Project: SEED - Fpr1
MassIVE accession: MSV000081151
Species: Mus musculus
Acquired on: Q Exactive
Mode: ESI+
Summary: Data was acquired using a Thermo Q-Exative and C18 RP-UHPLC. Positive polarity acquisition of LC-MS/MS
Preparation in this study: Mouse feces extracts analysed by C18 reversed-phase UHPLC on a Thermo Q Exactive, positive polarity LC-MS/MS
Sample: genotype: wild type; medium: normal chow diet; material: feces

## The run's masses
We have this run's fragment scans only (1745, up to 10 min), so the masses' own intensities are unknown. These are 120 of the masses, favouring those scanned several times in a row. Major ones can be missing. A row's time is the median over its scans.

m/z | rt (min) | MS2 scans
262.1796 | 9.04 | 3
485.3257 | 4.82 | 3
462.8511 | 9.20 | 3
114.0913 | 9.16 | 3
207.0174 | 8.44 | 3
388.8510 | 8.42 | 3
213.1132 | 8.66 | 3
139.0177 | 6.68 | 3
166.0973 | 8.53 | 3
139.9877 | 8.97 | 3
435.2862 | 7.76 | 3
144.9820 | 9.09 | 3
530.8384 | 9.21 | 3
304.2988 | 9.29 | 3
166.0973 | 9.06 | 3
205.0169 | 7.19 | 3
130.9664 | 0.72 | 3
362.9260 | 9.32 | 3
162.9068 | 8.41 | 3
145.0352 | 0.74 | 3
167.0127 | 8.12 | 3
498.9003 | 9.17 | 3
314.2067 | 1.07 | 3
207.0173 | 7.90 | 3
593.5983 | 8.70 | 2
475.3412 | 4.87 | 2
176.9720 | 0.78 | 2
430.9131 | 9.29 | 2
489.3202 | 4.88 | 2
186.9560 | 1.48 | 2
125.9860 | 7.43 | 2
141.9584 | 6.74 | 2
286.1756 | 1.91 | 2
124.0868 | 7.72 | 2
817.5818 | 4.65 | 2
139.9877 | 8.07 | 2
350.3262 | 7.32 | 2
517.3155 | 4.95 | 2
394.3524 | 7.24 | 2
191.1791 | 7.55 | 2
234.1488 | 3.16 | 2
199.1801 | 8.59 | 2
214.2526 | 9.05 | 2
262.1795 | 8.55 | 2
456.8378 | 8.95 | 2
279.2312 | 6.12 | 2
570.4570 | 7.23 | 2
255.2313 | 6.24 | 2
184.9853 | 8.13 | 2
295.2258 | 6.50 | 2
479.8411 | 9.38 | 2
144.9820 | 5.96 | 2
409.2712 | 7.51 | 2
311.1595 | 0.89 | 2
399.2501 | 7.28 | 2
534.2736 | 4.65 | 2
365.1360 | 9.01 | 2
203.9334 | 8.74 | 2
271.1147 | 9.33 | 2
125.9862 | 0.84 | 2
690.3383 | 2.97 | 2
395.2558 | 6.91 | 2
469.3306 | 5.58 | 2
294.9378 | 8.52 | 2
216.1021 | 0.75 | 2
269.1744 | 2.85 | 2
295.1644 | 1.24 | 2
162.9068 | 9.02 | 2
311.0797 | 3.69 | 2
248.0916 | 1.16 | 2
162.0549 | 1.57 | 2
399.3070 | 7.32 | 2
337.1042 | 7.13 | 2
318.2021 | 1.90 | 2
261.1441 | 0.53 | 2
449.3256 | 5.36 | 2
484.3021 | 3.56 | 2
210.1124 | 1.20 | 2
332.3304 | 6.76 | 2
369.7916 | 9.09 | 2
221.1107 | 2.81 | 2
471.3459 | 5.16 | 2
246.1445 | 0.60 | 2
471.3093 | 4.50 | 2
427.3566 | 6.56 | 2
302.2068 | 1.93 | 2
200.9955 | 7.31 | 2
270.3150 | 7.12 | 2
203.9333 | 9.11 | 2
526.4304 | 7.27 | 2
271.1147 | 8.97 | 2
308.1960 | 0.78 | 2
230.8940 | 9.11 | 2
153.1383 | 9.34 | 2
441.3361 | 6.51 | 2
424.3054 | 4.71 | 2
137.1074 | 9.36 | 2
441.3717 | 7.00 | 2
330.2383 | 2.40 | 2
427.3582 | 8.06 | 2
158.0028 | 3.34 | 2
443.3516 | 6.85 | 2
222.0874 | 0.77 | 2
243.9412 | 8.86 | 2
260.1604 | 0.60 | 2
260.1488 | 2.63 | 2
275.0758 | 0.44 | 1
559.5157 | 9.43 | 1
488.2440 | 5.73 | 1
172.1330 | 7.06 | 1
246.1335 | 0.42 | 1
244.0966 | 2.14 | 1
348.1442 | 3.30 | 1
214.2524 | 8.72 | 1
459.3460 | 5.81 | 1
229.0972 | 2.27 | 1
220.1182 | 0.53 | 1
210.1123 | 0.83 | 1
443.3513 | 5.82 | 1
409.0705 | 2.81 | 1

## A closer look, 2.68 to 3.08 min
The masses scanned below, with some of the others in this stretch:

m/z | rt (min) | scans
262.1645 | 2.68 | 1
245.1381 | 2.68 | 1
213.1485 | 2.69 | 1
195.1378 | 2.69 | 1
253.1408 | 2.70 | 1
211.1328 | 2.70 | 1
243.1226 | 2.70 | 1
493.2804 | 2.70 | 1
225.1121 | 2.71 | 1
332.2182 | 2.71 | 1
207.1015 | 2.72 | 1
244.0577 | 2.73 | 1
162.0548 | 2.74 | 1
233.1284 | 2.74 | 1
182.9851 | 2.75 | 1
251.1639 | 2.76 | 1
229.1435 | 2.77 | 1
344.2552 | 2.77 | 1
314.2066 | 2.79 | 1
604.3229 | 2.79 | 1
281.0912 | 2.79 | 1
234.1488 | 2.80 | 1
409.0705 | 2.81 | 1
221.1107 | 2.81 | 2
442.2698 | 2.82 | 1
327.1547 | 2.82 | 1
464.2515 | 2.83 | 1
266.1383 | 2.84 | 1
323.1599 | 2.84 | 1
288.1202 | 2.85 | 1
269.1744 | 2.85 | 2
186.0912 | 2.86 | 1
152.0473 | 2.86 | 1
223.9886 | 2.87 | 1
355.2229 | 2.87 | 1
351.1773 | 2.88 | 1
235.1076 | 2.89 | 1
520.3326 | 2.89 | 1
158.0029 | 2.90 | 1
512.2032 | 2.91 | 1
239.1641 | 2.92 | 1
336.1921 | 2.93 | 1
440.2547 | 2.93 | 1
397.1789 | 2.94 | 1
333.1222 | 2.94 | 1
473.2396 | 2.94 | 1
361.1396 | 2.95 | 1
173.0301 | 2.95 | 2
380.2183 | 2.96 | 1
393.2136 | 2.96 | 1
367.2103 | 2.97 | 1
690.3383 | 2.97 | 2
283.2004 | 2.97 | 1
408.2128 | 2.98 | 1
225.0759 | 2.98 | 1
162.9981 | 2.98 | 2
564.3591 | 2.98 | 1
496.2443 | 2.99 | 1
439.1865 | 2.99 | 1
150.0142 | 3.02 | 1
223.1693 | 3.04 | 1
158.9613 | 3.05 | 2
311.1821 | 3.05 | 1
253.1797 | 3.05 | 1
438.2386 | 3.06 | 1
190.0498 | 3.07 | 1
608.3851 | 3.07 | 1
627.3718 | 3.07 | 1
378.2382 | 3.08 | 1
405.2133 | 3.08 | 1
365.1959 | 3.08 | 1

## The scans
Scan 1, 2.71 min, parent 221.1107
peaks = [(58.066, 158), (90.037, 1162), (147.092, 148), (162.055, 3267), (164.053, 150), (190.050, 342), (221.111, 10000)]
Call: Composition C12H17N2S+; not identified further.

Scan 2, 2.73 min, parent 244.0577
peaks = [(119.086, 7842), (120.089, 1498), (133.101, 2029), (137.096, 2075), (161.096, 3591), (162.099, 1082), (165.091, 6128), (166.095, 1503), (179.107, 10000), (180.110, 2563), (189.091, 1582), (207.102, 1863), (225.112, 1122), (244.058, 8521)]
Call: Composition C11H11NNaO4+; not identified further. This ion alone may not settle the call. Much of the strong signal is not assigned to this ion.

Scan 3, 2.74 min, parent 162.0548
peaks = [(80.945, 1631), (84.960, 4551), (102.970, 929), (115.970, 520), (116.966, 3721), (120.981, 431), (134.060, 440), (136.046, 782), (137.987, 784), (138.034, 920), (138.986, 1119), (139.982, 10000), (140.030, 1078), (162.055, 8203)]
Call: Reads as magnesium adduct ion (MgC3H12N3OS+).

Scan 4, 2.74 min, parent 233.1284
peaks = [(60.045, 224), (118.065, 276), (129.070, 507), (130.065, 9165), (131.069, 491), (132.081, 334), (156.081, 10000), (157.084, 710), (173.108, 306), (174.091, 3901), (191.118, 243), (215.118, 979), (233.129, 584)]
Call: [M+H]+ of C13H16N2O2; best candidate, uncertain: N-acetyl-l-tryptophanol, CC(=O)NC(CO)Cc1c[nH]c2ccccc12. Likely class: Indoles and derivatives.
Peak assignments: m/z 129.070 C10H9+ | m/z 130.065 C9H8N+ | m/z 156.081 C11H10N+ (C2H7NO2 lost) | m/z 174.091 C11H12NO+ (C2H5NO lost) | m/z 215.118 C13H15N2O+ (H2O lost) | m/z 233.129 C13H17N2O2+ (precursor)
Ranked candidates for C13H16N2O2 [M+H]+: 62% N-acetyl-l-tryptophanol, CC(=O)NC(CO)Cc1c[nH]c2ccccc12 | 38% other

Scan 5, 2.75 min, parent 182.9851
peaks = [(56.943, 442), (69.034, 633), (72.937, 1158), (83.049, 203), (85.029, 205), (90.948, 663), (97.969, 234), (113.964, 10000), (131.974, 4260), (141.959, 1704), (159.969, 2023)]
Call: Likely inorganic or metal-containing ion.

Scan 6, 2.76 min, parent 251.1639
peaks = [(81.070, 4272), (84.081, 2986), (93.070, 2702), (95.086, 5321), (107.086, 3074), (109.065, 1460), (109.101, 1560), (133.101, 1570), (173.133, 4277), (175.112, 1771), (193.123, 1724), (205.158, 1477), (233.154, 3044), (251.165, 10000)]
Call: Neutral losses: H2O to 233.154, CH2O2 to 205.158. Low-mass fragments fit 173.133 C13H17+, 133.101 C10H13+, 109.101 C8H13+, 109.065 C7H9O+, 107.086 C8H11+, 95.086 C7H11+, 93.070 C7H9+, 84.081 C5H10N+, 81.070 C6H9+. Often a marker: 84.081 (lysine or pipecolate immonium); isomers are possible. No confident formula. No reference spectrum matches.

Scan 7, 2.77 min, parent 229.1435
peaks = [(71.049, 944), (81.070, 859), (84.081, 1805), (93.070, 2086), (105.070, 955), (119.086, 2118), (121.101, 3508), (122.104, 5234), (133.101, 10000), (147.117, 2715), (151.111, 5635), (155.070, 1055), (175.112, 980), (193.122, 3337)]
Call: Neutral losses: 2 H2O to 193.122. Low-mass fragments fit 121.101 C9H13+, 93.070 C7H9+, 84.081 C5H10N+, 81.070 C6H9+, 71.049 C4H7O+. Often a marker: 84.081 (lysine or pipecolate immonium); isomers are possible. No confident formula. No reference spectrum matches.

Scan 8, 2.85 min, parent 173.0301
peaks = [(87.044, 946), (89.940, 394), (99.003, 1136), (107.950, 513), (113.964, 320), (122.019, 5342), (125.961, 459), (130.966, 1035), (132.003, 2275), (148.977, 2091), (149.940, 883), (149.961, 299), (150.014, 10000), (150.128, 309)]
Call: Likely inorganic or metal-containing ion. A better scan would help confirm this.

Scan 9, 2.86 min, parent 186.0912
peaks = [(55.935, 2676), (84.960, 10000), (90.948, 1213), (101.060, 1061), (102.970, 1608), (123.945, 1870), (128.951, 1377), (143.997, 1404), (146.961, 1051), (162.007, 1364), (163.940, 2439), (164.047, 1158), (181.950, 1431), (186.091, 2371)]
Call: Composition C12H12NO+; not identified further. Possibly formed in the source. Much of the strong signal is not assigned to this ion.

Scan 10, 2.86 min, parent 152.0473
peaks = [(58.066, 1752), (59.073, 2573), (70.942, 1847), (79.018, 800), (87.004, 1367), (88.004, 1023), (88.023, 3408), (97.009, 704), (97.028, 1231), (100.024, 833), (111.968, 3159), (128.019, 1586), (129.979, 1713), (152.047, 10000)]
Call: Ion formula probably C6H11KNO+. This ion alone may not settle the call.

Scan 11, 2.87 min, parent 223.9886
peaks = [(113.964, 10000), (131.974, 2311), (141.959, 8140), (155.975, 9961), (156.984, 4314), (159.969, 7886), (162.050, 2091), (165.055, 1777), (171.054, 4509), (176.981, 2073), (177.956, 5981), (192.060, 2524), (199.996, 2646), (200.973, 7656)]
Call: Likely inorganic or metal-containing ion.

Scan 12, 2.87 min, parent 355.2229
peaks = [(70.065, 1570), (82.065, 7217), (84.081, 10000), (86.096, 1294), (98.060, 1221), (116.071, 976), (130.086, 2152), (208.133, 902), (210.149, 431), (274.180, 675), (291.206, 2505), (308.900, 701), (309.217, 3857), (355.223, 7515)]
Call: Ion C18H31N2O5+, likely [M+H]+ of C18H30N2O5; structure open. A better scan would help confirm this.
Peak assignments: m/z 70.065 C4H8N+ | m/z 82.065 C5H8N+ | m/z 84.081 C5H10N+ | m/z 86.096 C5H12N+ | m/z 98.060 C5H8NO+ | m/z 116.071 C5H10NO2+ | m/z 130.086 C6H12NO2+ | m/z 208.133 C12H18NO2+ | m/z 210.149 C12H20NO2+ | m/z 274.180 C17H24NO2+ | m/z 291.206 C17H27N2O2+ (CH2O2 + H2O lost) | m/z 309.217 C17H29N2O3+ (CH2O2 lost) | m/z 355.223 C18H31N2O5+ (precursor)

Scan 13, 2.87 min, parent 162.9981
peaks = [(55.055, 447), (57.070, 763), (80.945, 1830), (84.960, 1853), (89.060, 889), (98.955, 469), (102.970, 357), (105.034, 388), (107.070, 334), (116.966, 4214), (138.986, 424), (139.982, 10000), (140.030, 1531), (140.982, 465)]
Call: Likely inorganic or metal-containing ion.

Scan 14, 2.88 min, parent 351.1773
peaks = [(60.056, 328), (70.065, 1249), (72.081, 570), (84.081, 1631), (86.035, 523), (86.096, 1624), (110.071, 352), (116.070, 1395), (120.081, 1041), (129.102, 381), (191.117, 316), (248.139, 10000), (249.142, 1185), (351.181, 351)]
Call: Low-mass fragments fit 120.081 C8H10N+, 116.070 C5H10NO2+, 86.096 C5H12N+, 84.081 C5H10N+, 72.081 C4H10N+, 70.065 C4H8N+. Often a marker: 86.096 (leucine or isoleucine immonium), 84.081 (lysine or pipecolate immonium); isomers are possible. No confident formula. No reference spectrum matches.

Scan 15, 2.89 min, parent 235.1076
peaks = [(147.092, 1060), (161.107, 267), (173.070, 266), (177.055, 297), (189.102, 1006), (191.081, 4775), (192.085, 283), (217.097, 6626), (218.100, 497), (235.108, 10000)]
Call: [M+H]+ of C12H14N2O3; best candidate, uncertain: 4-(2-hydroxyethyl)-6,7-dimethyl-1H-quinoxaline-2,3-dione, Cc1cc2[nH]c(=O)c(=O)n(CCO)c2cc1C.
Peak assignments: m/z 147.092 C9H11N2+ (C3H4O3 lost) | m/z 161.107 C10H13N2+ (C2H2O3 lost) | m/z 173.070 C10H9N2O+ (C2H6O2 lost) | m/z 177.055 C10H9O3+ (C2H6N2 lost) | m/z 189.102 C11H13N2O+ (CH2O2 lost) | m/z 191.081 C10H11N2O2+ (C2H4O lost) | m/z 217.097 C12H13N2O2+ (H2O lost) | m/z 235.108 C12H15N2O3+ (precursor)
Ranked candidates for C12H14N2O3 [M+H]+: 56% 4-(2-hydroxyethyl)-6,7-dimethyl-1H-quinoxaline-2,3-dione, Cc1cc2[nH]c(=O)c(=O)n(CCO)c2cc1C | 44% other

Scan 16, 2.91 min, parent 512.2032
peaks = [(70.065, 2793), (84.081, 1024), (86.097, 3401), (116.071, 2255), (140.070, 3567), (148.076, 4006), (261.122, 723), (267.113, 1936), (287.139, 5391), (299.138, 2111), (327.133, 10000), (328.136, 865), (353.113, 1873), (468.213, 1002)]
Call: Ion formula probably C26H30N3O8+.
Peak assignments: m/z 70.065 C4H8N+ | m/z 84.081 C5H10N+ | m/z 86.097 C5H12N+ | m/z 116.071 C5H10NO2+ | m/z 140.070 C7H10NO2+ | m/z 148.076 C9H10NO+ | m/z 261.122 C14H17N2O3+ | m/z 267.113 C16H15N2O2+ | m/z 287.139 C16H19N2O3+ | m/z 299.138 C17H19N2O3+ | m/z 327.133 C18H19N2O4+ | m/z 353.113 C19H17N2O5+ | m/z 468.213 C25H30N3O6+ (CO2 lost)

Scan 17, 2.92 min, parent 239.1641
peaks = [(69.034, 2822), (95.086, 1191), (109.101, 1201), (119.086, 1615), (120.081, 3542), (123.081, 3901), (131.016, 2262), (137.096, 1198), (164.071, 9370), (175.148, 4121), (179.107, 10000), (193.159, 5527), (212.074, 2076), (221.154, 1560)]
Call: Neutral losses: H2O to 221.154, CH2O2 to 193.159, CH2O2 + H2O to 175.148. Low-mass fragments fit 137.096 C9H13O+, 123.081 C8H11O+, 119.086 C9H11+, 109.101 C8H13+, 95.086 C7H11+, 69.034 C4H5O+. No confident formula. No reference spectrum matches.

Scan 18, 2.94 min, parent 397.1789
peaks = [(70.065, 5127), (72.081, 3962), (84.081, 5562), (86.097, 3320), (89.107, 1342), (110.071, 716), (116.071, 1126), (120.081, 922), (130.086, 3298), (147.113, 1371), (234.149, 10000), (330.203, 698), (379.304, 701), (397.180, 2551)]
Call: Low-mass fragments fit 130.086 C6H12NO2+, 120.081 C8H10N+, 116.071 C5H10NO2+, 110.071 C5H8N3+, 89.107 C4H13N2+, 86.097 C5H12N+, 84.081 C5H10N+, 72.081 C4H10N+, 70.065 C4H8N+. Often a marker: 86.097 (leucine or isoleucine immonium), 84.081 (lysine or pipecolate immonium), 70.065 (proline immonium); isomers are possible. Tentative formulas, best first: C19H29N2O5S+ 0.21. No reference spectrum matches.

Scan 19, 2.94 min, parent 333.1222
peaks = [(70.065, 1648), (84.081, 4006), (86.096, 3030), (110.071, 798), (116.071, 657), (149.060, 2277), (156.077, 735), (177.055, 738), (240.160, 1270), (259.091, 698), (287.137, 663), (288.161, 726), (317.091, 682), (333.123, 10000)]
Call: Ion formula probably C20H17N2O3+. A better scan would help confirm this.

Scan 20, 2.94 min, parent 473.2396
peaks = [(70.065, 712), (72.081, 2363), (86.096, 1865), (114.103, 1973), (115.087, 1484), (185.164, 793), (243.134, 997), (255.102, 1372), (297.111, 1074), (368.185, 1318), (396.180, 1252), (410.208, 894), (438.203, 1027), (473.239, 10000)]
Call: Ion C24H33N4O6+, likely [M+H]+ of C24H32N4O6; structure open. A better scan would help confirm this.
Peak assignments: m/z 70.065 C4H8N+ | m/z 72.081 C4H10N+ | m/z 86.096 C5H12N+ | m/z 114.103 C5H12N3+ | m/z 115.087 C5H11N2O+ | m/z 185.164 C10H21N2O+ | m/z 243.134 C11H19N2O4+ | m/z 255.102 C16H15O3+ | m/z 297.111 C18H17O4+ | m/z 368.185 C22H26NO4+ | m/z 396.180 C23H26NO5+ (CH7N3O lost) | m/z 410.208 C23H28N3O4+ (CH5NO2 lost) | m/z 438.203 C24H28N3O5+ (H2O + NH3 lost) | m/z 473.239 C24H33N4O6+ (precursor)

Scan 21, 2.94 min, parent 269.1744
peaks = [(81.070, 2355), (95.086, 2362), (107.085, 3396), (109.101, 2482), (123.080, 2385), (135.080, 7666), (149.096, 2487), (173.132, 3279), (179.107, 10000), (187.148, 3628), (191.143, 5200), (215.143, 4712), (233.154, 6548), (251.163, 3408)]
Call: Neutral losses: H2O to 251.163, 2 H2O to 233.154, 3 H2O to 215.143. Low-mass fragments fit 149.096 C10H13O+, 135.080 C9H11O+, 109.101 C8H13+, 107.085 C8H11+, 95.086 C7H11+, 81.070 C6H9+. No confident formula. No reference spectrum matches.

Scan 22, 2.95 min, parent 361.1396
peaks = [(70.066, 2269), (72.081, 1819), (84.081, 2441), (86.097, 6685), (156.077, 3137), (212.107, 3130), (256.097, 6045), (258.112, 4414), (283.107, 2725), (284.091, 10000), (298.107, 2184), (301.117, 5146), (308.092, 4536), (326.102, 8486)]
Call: Ion formula probably C18H21N2O6+. A better scan would help confirm this.
Peak assignments: m/z 70.066 C4H8N+ | m/z 72.081 C4H10N+ | m/z 84.081 C5H10N+ | m/z 86.097 C5H12N+ | m/z 212.107 C14H14NO+ | m/z 256.097 C15H14NO3+ | m/z 258.112 C15H16NO3+ | m/z 283.107 C16H15N2O3+ (C2H6O3 lost) | m/z 284.091 C16H14NO4+ (C2H7NO2 lost) | m/z 298.107 C17H16NO4+ (CH5NO2 lost) | m/z 301.117 C16H17N2O4+ (C2H4O2 lost) | m/z 308.092 C18H14NO4+ (2 H2O + NH3 lost) | m/z 326.102 C18H16NO5+ (H2O + NH3 lost)

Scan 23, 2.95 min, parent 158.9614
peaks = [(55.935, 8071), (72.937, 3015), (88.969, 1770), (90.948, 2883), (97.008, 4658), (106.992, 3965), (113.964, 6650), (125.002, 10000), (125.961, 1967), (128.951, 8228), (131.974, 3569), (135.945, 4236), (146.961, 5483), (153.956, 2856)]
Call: Likely salt cluster ion.

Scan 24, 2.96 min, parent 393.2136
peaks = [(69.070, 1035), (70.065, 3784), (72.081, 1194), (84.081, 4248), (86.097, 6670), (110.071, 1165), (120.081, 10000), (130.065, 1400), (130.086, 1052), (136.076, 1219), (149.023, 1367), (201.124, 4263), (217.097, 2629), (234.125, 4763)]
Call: Ion C19H29N4O5+, likely [M+H]+ of C19H28N4O5; structure open. Likely class: Polypeptides. A better scan would help confirm this.
Peak assignments: m/z 69.070 C5H9+ | m/z 70.065 C4H8N+ | m/z 72.081 C4H10N+ | m/z 84.081 C5H10N+ | m/z 86.097 C5H12N+ | m/z 110.071 C5H8N3+ | m/z 120.081 C8H10N+ | m/z 130.065 C9H8N+ | m/z 130.086 C6H12NO2+ | m/z 136.076 C8H10NO+ | m/z 149.023 C8H5O3+ | m/z 201.124 C9H17N2O3+ | m/z 217.097 C12H13N2O2+ | m/z 234.125 C14H18O3+•
Ranked candidates for C19H28N4O5 [M+H]+: 10% Phe-Asn-Ile, CCC(C)C(NC(=O)C(CC(N)=O)NC(=O)C(N)Cc1ccccc1)C(=O)O | 4% Phe-Asn-Leu, CC(C)CC(NC(=O)C(CC(N)=O)NC(=O)C(N)Cc1ccccc1)C(=O)O | 86% other

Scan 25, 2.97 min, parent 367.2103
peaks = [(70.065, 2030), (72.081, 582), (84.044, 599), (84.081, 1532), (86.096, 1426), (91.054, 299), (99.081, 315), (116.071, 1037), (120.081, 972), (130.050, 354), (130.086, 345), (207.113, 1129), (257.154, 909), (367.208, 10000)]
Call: Low-mass fragments fit 130.086 C6H12NO2+, 130.050 C5H8NO3+, 120.081 C8H10N+, 116.071 C5H10NO2+, 91.054 C7H7+, 86.096 C5H12N+, 84.081 C5H10N+, 84.044 C4H6NO+, 72.081 C4H10N+, 70.065 C4H8N+. Often a marker: 120.081 (phenylalanine immonium), 86.096 (leucine or isoleucine immonium), 84.081 (lysine or pipecolate immonium); isomers are possible. No confident formula. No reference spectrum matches.

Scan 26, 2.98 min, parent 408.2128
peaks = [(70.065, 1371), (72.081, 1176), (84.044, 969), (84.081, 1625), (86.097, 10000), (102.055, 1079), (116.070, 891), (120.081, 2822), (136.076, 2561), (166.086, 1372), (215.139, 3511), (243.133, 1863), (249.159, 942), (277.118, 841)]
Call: Ion C20H30N3O6+, likely [M+H]+ of C20H29N3O6; structure open. Likely class: Polypeptides.
Peak assignments: m/z 70.065 C4H8N+ | m/z 72.081 C4H10N+ | m/z 84.044 C4H6NO+ | m/z 84.081 C5H10N+ | m/z 86.097 C5H12N+ | m/z 102.055 C4H8NO2+ | m/z 116.070 C5H10NO2+ | m/z 120.081 C8H10N+ | m/z 136.076 C8H10NO+ | m/z 166.086 C9H12NO2+ | m/z 215.139 C10H19N2O3+ | m/z 243.133 C11H19N2O4+ | m/z 249.159 C14H21N2O2+ | m/z 277.118 C14H17N2O4+
Ranked candidates for C20H29N3O6 [M+H]+: 10% Glu-Phe-Ile, CCC(C)C(NC(=O)C(Cc1ccccc1)NC(=O)C(N)CCC(=O)O)C(=O)O | 7% Glu-Ile-Phe, CCC(C)C(NC(=O)C(N)CCC(=O)O)C(=O)NC(Cc1ccccc1)C(=O)O | 83% other

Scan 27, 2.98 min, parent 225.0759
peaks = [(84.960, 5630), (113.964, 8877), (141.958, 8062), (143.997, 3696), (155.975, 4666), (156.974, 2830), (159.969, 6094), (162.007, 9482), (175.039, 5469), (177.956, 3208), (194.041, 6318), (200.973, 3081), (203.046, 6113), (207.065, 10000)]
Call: Composition C11H13O5+; not identified further. A better scan would help confirm this. Much of the strong signal is not assigned to this ion.

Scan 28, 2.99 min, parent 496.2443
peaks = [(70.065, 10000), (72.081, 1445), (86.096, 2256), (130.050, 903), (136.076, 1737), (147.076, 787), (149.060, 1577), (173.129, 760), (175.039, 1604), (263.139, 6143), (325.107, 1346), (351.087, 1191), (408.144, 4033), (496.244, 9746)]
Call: Ion C27H34N3O6+, likely [M+H]+ of C27H33N3O6; structure open. A better scan would help confirm this.
Peak assignments: m/z 70.065 C4H8N+ | m/z 72.081 C4H10N+ | m/z 86.096 C5H12N+ | m/z 130.050 C5H8NO3+ | m/z 136.076 C8H10NO+ | m/z 147.076 C5H11N2O3+ | m/z 149.060 C9H9O2+ | m/z 173.129 C8H17N2O2+ | m/z 175.039 C10H7O3+ | m/z 263.139 C14H19N2O3+ | m/z 325.107 C19H17O5+ | m/z 351.087 C20H15O6+ | m/z 408.144 C23H22NO6+ (C4H12N2 lost) | m/z 496.244 C27H34N3O6+ (precursor)
Ranked candidates for C27H33N3O6 [M+H]+: 6% COc1ccc2cc1Oc1cc(cc(OC)c1O)C=CC(=O)NCCCCNCCCNC(=O)C=C2 | 4% COc1cc2ccc1Oc1cc(cc(OC)c1O)C=CC(=O)NCCCCNCCCNC(=O)C=C2 (in silico) | 3% COc1c2ccc(c1OC)Oc1cc(ccc1O)C=CC(=O)NCCCNCCCCNC(=O)C=C2 | 87% other

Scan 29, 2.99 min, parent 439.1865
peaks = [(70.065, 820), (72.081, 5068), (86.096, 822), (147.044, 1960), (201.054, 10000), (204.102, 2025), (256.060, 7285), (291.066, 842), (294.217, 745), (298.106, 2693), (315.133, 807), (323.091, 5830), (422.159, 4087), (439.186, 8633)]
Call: Ion C24H27N2O6+, likely [M+H]+ of C24H26N2O6; structure open.
Peak assignments: m/z 70.065 C4H8N+ | m/z 72.081 C4H10N+ | m/z 86.096 C5H12N+ | m/z 147.044 C9H7O2+ | m/z 201.054 C12H9O3+ | m/z 204.102 C12H14NO2+ | m/z 256.060 C14H10NO4+ | m/z 291.066 C18H11O4+ | m/z 298.106 C17H16NO4+ | m/z 315.133 C17H19N2O4+ | m/z 323.091 C19H15O5+ | m/z 422.159 C24H24NO6+ (NH3 lost) | m/z 439.186 C24H27N2O6+ (precursor)

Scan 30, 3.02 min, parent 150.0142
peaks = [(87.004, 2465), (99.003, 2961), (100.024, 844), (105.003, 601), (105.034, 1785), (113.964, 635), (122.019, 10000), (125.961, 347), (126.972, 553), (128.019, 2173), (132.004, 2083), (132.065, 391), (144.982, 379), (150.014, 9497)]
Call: Neutral losses: H2O to 132.004, CO to 122.019. No confident formula. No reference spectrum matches.

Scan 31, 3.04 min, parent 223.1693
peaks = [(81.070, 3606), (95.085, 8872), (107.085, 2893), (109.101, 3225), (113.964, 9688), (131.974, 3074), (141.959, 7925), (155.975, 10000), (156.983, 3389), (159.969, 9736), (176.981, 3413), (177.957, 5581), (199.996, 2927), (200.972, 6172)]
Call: Composition C14H23O2+; not identified further. A better scan would help confirm this. Much of the strong signal is not assigned to this ion.

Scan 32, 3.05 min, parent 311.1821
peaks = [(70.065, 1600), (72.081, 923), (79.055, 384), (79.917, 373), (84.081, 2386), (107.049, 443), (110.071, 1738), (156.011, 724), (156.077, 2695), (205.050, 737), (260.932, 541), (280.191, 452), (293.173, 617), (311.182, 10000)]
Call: Neutral losses: H2O to 293.173. Tentative formulas, best first: C13H23N6O3+ 0.84. If C13H23N6O3+: assigned product ions: 293.173 C13H21N6O2+, 156.077 C6H10N3O2+, 110.071 C5H8N3+, 107.049 C7H7O+, 84.081 C5H10N+, 79.055 C6H7+, 72.081 C4H10N+, 70.065 C4H8N+. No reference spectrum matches.

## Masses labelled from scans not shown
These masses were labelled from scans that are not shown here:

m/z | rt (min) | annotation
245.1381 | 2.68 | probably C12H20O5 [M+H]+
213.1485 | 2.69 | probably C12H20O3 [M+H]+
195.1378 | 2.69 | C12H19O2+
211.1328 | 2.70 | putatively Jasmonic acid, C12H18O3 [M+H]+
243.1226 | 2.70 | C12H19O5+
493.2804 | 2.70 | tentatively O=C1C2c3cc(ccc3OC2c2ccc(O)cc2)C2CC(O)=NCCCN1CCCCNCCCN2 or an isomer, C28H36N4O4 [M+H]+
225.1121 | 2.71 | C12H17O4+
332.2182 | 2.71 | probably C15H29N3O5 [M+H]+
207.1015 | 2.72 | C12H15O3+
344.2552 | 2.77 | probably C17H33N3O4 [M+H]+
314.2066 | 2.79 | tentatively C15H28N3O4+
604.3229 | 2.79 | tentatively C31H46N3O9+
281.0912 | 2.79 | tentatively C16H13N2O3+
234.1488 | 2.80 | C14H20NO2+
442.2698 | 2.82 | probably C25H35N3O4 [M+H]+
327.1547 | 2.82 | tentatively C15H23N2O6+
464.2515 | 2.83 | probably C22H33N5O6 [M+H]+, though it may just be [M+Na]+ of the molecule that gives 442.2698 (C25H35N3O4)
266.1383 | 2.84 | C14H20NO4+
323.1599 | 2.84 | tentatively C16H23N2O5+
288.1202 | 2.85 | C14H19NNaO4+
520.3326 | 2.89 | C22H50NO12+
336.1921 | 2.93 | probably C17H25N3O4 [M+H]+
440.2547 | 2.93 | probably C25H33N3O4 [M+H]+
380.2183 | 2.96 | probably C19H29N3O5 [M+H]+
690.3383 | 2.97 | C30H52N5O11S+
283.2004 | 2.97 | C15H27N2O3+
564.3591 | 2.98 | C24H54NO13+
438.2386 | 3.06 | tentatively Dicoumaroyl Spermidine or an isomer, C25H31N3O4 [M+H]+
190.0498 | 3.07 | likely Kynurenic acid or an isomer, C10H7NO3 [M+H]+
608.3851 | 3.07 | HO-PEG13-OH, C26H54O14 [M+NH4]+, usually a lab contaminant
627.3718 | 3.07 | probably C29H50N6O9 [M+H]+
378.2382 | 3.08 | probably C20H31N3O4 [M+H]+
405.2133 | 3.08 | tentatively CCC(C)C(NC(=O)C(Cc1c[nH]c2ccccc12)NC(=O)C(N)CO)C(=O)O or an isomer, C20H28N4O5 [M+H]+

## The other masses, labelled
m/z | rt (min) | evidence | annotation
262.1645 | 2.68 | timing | probably [M+NH4]+ of the molecule that gives 245.1381 (C12H20O5)
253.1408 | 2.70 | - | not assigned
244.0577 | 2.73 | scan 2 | probably C11H11NNaO4+ (the spectrum may be mixed)
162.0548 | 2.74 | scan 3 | probably a magnesium adduct ion
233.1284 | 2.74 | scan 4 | tentatively N-acetyl-l-tryptophanol, C13H16N2O2 [M+H]+
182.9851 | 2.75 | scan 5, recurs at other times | probably an inorganic or metal-containing ion (perhaps background, or a peak's tail)
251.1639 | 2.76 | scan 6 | not assigned
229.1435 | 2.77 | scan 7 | not assigned
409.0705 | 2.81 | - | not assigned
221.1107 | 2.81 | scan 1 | probably C12H17N2S+
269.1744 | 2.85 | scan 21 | not assigned
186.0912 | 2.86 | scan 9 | probably C12H12NO+ (the spectrum may be mixed)
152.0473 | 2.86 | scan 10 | tentatively C6H11KNO+
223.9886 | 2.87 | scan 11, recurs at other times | probably an inorganic or metal-containing ion (perhaps background, or a peak's tail)
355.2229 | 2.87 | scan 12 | probably C18H30N2O5 [M+H]+
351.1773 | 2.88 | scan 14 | not assigned
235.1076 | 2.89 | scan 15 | tentatively 4-(2-hydroxyethyl)-6,7-dimethyl-1H-quinoxaline-2,3-dione, C12H14N2O3 [M+H]+
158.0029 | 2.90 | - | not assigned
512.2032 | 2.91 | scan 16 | tentatively C26H30N3O8+
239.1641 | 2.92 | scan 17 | not assigned
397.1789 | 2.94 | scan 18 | not assigned
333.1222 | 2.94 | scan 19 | tentatively C20H17N2O3+
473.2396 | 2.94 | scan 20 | probably C24H32N4O6 [M+H]+
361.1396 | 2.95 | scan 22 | tentatively C18H21N2O6+
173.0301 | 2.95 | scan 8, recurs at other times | probably an inorganic or metal-containing ion (perhaps background, or a peak's tail)
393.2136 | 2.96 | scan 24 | probably C19H28N4O5 [M+H]+
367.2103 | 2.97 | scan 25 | not assigned
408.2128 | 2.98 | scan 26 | probably C20H29N3O6 [M+H]+
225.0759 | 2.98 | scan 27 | probably C11H13O5+ (the spectrum may be mixed)
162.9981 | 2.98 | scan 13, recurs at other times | probably an inorganic or metal-containing ion (perhaps background, or a peak's tail)
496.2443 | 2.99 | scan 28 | probably C27H33N3O6 [M+H]+
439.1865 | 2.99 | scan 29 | probably C24H26N2O6 [M+H]+
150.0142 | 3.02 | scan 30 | not assigned
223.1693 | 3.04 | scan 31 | probably C14H23O2+ (the spectrum may be mixed)
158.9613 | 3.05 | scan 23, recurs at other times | probably a salt cluster ion (perhaps background, or a peak's tail)
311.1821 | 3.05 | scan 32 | not assigned
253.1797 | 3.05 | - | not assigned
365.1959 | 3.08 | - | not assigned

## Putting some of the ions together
- At 2.68 min, 2 masses probably come from one molecule, C12H20O5: 245.1381 [M+H]+ and 262.1645 [M+NH4]+.